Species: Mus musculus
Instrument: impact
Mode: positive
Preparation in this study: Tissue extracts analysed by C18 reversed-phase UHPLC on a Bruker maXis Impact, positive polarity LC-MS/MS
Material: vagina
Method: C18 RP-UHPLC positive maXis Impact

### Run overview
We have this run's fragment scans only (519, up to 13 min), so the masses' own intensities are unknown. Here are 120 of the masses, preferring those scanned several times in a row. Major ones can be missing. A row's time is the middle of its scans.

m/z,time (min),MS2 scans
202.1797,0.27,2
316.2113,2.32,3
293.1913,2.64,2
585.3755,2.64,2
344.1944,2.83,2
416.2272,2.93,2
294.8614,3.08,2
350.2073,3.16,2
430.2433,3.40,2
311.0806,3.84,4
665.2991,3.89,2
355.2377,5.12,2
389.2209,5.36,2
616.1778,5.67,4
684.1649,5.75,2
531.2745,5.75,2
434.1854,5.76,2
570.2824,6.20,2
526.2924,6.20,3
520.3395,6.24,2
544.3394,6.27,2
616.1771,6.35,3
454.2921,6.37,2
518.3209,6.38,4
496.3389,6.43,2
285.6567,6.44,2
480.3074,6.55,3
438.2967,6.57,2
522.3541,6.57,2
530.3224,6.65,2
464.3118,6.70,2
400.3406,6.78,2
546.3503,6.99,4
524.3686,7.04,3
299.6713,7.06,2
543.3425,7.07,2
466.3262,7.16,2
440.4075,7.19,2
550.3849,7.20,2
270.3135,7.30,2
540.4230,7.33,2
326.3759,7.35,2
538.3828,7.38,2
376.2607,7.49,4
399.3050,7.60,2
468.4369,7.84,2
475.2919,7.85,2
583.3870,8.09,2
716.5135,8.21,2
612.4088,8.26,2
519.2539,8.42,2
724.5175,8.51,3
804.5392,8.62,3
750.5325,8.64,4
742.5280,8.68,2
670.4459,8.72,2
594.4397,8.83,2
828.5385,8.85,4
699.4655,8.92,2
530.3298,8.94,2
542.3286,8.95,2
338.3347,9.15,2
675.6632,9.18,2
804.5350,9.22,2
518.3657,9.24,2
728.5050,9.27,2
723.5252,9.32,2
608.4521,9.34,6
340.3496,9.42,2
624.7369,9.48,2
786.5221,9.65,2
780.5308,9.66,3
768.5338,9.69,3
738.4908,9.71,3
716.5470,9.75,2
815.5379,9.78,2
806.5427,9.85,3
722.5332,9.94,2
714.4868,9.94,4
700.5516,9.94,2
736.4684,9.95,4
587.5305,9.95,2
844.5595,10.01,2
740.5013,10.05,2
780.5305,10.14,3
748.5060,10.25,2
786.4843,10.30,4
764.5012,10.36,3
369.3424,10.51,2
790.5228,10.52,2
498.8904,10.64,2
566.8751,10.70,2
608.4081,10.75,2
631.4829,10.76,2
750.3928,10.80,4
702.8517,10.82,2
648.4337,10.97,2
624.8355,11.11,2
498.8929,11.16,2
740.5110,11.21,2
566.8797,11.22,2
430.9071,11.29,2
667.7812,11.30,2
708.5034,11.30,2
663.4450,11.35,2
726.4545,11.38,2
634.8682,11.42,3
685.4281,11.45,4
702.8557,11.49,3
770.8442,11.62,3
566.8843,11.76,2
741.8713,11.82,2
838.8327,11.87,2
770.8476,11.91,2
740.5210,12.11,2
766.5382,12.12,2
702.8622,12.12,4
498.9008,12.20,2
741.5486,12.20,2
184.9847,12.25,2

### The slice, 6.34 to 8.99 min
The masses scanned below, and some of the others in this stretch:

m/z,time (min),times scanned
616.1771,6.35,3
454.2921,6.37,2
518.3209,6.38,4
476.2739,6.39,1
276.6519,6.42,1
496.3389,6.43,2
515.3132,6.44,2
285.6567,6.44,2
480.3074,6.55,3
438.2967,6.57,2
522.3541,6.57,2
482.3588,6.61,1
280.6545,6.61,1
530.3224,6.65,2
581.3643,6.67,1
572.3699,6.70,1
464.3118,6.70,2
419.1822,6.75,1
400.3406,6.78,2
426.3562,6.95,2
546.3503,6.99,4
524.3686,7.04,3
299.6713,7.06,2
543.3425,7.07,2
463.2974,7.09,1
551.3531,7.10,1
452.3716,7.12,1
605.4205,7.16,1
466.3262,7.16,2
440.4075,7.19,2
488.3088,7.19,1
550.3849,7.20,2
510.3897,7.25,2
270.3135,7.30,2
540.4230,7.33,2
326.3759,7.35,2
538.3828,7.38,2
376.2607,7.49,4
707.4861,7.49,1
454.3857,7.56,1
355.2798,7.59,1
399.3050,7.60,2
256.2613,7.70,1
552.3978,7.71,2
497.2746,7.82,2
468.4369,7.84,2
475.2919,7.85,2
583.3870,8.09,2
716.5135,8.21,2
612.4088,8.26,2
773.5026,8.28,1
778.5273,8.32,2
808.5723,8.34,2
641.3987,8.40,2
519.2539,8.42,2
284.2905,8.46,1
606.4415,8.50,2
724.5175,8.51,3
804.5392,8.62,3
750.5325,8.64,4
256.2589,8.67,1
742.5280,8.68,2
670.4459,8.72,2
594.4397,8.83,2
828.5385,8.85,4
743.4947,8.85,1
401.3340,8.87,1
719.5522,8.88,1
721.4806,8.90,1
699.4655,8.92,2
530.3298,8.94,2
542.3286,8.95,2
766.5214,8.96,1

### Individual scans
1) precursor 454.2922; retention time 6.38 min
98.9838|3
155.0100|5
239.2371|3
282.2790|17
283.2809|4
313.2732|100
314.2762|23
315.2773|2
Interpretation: LPE 16:0, C21H44NO7P, [M+H]+; lysophosphatidylethanolamine by its class-specific fragments.
Annotated peaks:
  m/z 155.0100 C3H8O5P+
  m/z 282.2790 C18H36NO+
  m/z 313.2732 C19H37O3+

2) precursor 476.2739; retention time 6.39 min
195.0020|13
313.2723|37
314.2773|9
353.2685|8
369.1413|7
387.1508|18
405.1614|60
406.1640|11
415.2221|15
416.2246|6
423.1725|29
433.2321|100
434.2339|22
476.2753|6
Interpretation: Elutes with scan 1, and the two masses fit one molecule, C21H44NO7P, as [M+H]+ there and [M+Na]+ here. Probably LPE 16:0, C21H44NO7P, as [M+Na]+. (p = 0.90).
Annotated peaks:
  m/z 195.0020 C3H9NaO6P+
  m/z 313.2723 C19H37O3+
  m/z 415.2221 C19H37NaO6P+ loss of C2H7NO
  m/z 433.2321 C19H39NaO7P+ loss of C2H5N
  m/z 476.2753 C21H44NNaO7P+ (precursor)

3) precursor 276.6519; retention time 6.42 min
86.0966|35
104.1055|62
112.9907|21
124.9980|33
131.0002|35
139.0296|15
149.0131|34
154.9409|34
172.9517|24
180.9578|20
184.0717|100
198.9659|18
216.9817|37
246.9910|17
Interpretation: Likely inorganic or metal-containing ion. A better scan would help confirm this. (p = 0.70)

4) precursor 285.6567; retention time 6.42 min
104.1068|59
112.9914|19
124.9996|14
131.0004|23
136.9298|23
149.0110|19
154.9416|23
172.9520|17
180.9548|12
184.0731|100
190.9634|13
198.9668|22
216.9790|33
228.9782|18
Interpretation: Likely inorganic or metal-containing ion. A better scan would help confirm this. (p = 0.75)

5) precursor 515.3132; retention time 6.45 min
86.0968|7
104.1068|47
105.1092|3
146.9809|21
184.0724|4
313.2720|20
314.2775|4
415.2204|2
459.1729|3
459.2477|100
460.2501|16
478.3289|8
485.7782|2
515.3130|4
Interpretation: Mass differences fit C4H8 to 459.2477. Low-mass fragments fit 104.1068 C5H14NO+, 86.0968 C5H12N+. Often a marker: 104.1068 (choline); isomers are possible.

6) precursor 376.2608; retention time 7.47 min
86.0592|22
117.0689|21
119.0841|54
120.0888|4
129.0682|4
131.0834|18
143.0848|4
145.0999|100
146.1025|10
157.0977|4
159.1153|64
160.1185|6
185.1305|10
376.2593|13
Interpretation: Best ion formula, uncertain: C26H34NO+. (p = 0.58).
Annotated peaks:
  m/z 86.0592 C4H8NO+
  m/z 117.0689 C9H9+
  m/z 119.0841 C9H11+
  m/z 129.0682 C10H9+
  m/z 143.0848 C11H11+
  m/z 145.0999 C11H13+
  m/z 159.1153 C12H15+
  m/z 185.1305 C14H17+
  m/z 376.2593 C26H34NO+ (precursor)

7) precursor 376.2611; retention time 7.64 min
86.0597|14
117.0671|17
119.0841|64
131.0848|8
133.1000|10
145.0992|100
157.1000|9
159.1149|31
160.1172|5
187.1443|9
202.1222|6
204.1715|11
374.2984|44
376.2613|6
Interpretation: Ion formula C26H34NO+; adduct and structure open. A better scan would help confirm this. Much of the strong signal is not assigned to this ion.

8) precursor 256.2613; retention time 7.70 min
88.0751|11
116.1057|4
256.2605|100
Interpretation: Likely formula C16H33NO ([M+H]+, ion C16H34NO+). A better scan would help confirm this. (p = 0.81).
Structure candidates for C16H33NO [M+H]+, most likely first:
  Palmitamide, CCCCCCCCCCCCCCCC(N)=O: 26%
  N-heptyl-7-methyloctanamide, CCCCCCCNC(=O)CCCCCC(C)C: 7%
  N-tetradecylacetamide, CCCCCCCCCCCCCCNC(C)=O: 4%
  none of these: 63%
Annotated peaks:
  m/z 88.0751 C4H10NO+
  m/z 116.1057 C6H14NO+
  m/z 256.2605 C16H34NO+ (precursor)

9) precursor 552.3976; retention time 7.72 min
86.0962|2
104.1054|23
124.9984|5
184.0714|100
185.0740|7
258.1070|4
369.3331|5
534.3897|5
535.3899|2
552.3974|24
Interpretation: Likely formula C28H58NO7P ([M+H]+, ion C28H59NO7P+). (p = 0.97). Likely class: Glycerophospholipids.
Annotated peaks:
  m/z 124.9984 C2H6O4P+
  m/z 369.3331 C23H45O3+
  m/z 534.3897 C28H57NO6P+ loss of H2O
  m/z 552.3974 C28H59NO7P+ (precursor)

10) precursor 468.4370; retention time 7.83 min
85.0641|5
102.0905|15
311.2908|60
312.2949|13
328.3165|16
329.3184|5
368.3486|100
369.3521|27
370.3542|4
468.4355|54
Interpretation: [M+H]+ of C29H57NO3; a weak lead is CCCCCCCCCCCCCCCCCC(=O)OCCN1C(C)(C)CC(O)CC1(C)C or something close to it.

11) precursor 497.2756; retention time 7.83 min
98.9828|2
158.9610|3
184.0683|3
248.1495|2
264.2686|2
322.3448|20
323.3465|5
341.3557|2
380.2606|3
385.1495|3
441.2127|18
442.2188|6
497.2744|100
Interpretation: Best ion formula, uncertain: C24H41N4O5S+. A better scan would help confirm this.

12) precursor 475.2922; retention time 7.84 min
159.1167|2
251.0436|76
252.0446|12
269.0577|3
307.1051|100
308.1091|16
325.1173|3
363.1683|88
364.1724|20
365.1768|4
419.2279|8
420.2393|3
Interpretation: Best ion formula, uncertain: C28H44O4P+. A better scan would help confirm this. Much of the strong signal is not assigned to this ion.

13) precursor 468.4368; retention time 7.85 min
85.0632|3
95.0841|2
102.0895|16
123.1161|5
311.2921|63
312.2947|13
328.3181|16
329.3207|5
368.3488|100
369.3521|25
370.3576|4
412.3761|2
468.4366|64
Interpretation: [M+H]+ of C29H57NO3; a weak lead is CCCCCCCCCCCCCCCCCC(=O)OCCN1C(C)(C)CC(O)CC1(C)C or something close to it. (p = 0.63). Likely class: Fatty Acyls.
Annotated peaks:
  m/z 123.1161 C9H15+
  m/z 311.2921 C20H39O2+
  m/z 328.3181 C20H42NO2+
  m/z 368.3488 C23H46NO2+
  m/z 468.4366 C29H58NO3+ (precursor)

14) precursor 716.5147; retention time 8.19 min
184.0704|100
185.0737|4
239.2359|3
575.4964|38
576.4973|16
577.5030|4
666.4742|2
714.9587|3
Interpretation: Ion formula C39H75NO8P+; adduct and structure open.

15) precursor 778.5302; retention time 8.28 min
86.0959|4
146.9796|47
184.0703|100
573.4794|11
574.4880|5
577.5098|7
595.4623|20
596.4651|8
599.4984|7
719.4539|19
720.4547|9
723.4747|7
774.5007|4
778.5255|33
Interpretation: Ion formula C44H77NO8P+; adduct and structure open.

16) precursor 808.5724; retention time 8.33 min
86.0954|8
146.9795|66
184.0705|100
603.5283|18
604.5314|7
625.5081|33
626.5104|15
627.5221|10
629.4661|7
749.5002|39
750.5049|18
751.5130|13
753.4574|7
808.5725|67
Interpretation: Best ion formula, uncertain: C46H81NO8P+. The selected precursor is its M+2 isotope peak.

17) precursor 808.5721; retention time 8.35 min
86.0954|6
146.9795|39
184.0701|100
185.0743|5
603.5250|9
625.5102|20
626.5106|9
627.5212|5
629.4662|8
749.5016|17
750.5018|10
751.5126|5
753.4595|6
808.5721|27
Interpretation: Best ion formula, uncertain: C46H81NO8P+. The selected precursor is its M+2 isotope peak.

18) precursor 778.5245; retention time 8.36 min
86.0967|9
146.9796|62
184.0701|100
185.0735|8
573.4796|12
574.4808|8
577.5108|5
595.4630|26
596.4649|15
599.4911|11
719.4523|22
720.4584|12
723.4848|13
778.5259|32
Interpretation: Mass differences fit C3H9N to 719.4523. Low-mass fragments fit 86.0967 C5H12N+.

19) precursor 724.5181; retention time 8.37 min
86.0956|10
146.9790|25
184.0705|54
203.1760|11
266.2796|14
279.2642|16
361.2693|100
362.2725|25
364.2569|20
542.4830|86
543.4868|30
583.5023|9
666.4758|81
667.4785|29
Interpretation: Best ion formula, uncertain: C39H76NNaO7P+. This ion alone may not settle the call. (p = 0.51).
Annotated peaks:
  m/z 86.0956 C5H12N+
  m/z 279.2642 C17H36NaO+
  m/z 361.2693 C21H38NaO3+
  m/z 583.5023 C37H68NaO3+

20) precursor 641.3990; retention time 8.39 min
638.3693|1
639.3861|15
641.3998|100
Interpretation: Best ion formula, uncertain: C36H58NaO8+. A better scan would help confirm this.

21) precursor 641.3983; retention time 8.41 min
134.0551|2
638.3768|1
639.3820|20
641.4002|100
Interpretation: Best ion formula, uncertain: C36H58NaO8+. A better scan would help confirm this.

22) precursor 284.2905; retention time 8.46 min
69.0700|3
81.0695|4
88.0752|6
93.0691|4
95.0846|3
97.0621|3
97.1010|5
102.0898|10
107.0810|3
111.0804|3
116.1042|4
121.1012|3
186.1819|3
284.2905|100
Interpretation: Low-mass fragments fit 81.0695 C6H9+, 69.0700 C5H9+.

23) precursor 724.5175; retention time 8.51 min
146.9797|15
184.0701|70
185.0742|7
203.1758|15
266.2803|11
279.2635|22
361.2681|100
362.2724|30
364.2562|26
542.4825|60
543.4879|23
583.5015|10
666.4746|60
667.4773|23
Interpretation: Mass differences fit C2H8NO4P to 583.5015.

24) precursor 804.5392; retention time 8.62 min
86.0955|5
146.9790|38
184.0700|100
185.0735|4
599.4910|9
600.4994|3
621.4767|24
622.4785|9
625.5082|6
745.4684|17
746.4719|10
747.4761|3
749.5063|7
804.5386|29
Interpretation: Mass differences fit C3H9N to 745.4684. Low-mass fragments fit 86.0955 C5H12N+.

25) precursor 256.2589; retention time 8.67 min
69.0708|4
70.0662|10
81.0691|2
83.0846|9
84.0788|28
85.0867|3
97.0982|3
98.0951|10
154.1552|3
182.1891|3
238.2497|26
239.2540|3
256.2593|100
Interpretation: No annotation.

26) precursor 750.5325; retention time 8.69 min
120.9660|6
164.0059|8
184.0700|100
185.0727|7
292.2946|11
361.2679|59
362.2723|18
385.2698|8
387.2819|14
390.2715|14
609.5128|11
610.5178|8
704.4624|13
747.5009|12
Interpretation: Mass differences fit C2H8NO4P to 609.5128.

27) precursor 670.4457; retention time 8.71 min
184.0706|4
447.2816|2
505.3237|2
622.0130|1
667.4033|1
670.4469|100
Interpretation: Best ion formula, uncertain: C36H65NO8P+. A better scan would help confirm this.

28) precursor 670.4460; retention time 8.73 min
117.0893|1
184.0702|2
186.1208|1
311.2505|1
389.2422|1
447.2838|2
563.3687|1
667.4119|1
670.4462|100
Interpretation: Best ion formula, uncertain: C36H65NO8P+. A better scan would help confirm this.

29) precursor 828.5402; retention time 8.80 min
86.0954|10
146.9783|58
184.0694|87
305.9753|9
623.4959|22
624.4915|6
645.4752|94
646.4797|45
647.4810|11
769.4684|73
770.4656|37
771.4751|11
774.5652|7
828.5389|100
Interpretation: Mass differences fit C3H9N to 769.4684. Low-mass fragments fit 86.0954 C5H12N+.

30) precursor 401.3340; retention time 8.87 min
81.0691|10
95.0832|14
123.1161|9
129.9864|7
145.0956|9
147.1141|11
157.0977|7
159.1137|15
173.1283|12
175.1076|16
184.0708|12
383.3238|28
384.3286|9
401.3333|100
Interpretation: Mass differences fit H2O to 383.3238. Low-mass fragments fit 145.0956 C6H13N2O2+, 123.1161 C9H15+, 81.0691 C6H9+.

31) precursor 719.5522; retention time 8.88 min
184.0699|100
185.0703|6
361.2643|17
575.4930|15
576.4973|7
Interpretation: Candidate ion formulas, none certain: C40H76N2NaO7+, score 0.08.

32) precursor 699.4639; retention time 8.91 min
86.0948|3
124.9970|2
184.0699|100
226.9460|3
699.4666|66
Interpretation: Best ion formula, uncertain: C37H68N2O8P+. A better scan would help confirm this.

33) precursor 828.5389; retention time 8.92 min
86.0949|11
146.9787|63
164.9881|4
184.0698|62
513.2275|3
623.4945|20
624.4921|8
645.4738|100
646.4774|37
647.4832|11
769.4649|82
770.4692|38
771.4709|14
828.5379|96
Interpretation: Mass differences fit C3H9N to 769.4649. Low-mass fragments fit 86.0949 C5H12N+.

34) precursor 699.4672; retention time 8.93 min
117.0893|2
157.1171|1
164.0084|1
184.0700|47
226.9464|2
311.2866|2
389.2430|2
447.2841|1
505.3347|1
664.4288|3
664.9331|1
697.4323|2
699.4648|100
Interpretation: Best ion formula, uncertain: C37H68N2O8P+. A better scan would help confirm this.

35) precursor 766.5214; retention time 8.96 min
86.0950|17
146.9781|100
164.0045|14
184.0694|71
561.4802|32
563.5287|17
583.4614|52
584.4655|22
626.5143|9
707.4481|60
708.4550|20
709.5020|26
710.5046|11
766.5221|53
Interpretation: Mass differences fit C3H9N to 707.4481. Low-mass fragments fit 86.0950 C5H12N+. Often a marker: 86.0950 (leucine or isoleucine immonium); isomers are possible.

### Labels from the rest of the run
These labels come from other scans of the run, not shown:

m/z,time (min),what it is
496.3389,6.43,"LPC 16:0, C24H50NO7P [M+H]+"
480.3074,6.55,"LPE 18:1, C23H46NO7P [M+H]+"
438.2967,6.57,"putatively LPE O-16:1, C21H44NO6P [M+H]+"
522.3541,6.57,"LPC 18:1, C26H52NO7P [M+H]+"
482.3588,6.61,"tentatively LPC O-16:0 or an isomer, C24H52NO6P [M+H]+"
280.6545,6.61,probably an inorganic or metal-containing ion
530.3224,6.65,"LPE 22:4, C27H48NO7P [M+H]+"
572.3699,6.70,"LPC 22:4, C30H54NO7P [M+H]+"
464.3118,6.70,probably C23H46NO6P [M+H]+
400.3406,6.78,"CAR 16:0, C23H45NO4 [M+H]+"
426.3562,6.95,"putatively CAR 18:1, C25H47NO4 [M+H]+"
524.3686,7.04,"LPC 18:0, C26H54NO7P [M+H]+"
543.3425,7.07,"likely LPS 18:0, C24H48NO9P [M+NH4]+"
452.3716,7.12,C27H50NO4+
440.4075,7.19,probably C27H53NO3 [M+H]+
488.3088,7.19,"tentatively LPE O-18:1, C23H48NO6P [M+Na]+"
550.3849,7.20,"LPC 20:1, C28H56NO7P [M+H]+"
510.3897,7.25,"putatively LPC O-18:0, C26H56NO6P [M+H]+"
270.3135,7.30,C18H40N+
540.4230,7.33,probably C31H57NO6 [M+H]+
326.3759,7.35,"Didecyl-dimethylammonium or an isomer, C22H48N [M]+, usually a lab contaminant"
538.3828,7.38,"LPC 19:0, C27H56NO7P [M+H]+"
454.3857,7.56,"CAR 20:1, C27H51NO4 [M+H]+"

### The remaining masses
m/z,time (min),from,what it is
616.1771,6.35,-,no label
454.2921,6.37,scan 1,"LPE 16:0, C21H44NO7P [M+H]+"
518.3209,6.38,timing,probably [M+Na]+ of the molecule that gives 496.3389 (LPC 16:0)
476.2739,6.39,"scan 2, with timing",probably [M+Na]+ of the molecule that gives 454.2921 (LPE 16:0)
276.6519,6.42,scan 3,probably an inorganic or metal-containing ion
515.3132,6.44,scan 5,no label
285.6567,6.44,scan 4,probably an inorganic or metal-containing ion
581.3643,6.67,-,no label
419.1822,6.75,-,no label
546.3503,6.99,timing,probably [M+Na]+ of the molecule that gives 524.3686 (LPC 18:0)
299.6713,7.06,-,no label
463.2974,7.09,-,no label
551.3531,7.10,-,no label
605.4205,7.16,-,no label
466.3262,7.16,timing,probably [M+H]+ of the molecule that gives 488.3088 (tentatively LPE O-18:1)
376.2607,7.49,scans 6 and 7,tentatively C26H34NO+
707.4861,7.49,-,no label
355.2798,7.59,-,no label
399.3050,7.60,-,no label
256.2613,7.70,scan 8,probably C16H33NO [M+H]+
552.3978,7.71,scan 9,probably C28H58NO7P [M+H]+
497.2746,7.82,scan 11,tentatively C24H41N4O5S+
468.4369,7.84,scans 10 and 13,"tentatively CCCCCCCCCCCCCCCCCC(=O)OCCN1C(C)(C)CC(O)CC1(C)C or an isomer, C29H57NO3 [M+H]+, usually a lab contaminant"
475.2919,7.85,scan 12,tentatively C28H44O4P+ (the spectrum may be mixed)
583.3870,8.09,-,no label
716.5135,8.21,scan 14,probably C39H75NO8P+
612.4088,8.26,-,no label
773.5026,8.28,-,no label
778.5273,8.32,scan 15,probably C44H77NO8P+
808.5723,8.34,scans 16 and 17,perhaps an isotope peak of C46H81NO8P+
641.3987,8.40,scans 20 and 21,tentatively C36H58NaO8+
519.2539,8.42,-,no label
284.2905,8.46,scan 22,no label
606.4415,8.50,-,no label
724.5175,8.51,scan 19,tentatively C39H76NNaO7P+
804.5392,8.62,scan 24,no label
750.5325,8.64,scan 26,no label
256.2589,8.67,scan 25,no label
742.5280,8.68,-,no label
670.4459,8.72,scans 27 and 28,tentatively C36H65NO8P+
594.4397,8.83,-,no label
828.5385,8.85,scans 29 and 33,no label
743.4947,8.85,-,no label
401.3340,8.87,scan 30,no label
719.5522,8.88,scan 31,no label
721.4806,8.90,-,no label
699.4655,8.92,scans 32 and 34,tentatively C37H68N2O8P+
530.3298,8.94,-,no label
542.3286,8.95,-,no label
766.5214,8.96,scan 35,no label

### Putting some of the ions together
- At 6.37 min, 2 masses probably come from one molecule, LPE 16:0 (C21H44NO7P): 454.2921 [M+H]+ and 476.2739 [M+Na]+.
- At 6.43 min, 2 masses probably come from one molecule, LPC 16:0 (C24H50NO7P): 496.3389 [M+H]+ and 518.3209 [M+Na]+.
- At 7.04 min, 2 masses probably come from one molecule, LPC 18:0 (C26H54NO7P): 524.3686 [M+H]+ and 546.3503 [M+Na]+.
- At 7.19 min, 2 masses probably come from one molecule, tentatively LPE O-18:1 (C23H48NO6P): 488.3088 [M+Na]+ and 466.3262 [M+H]+.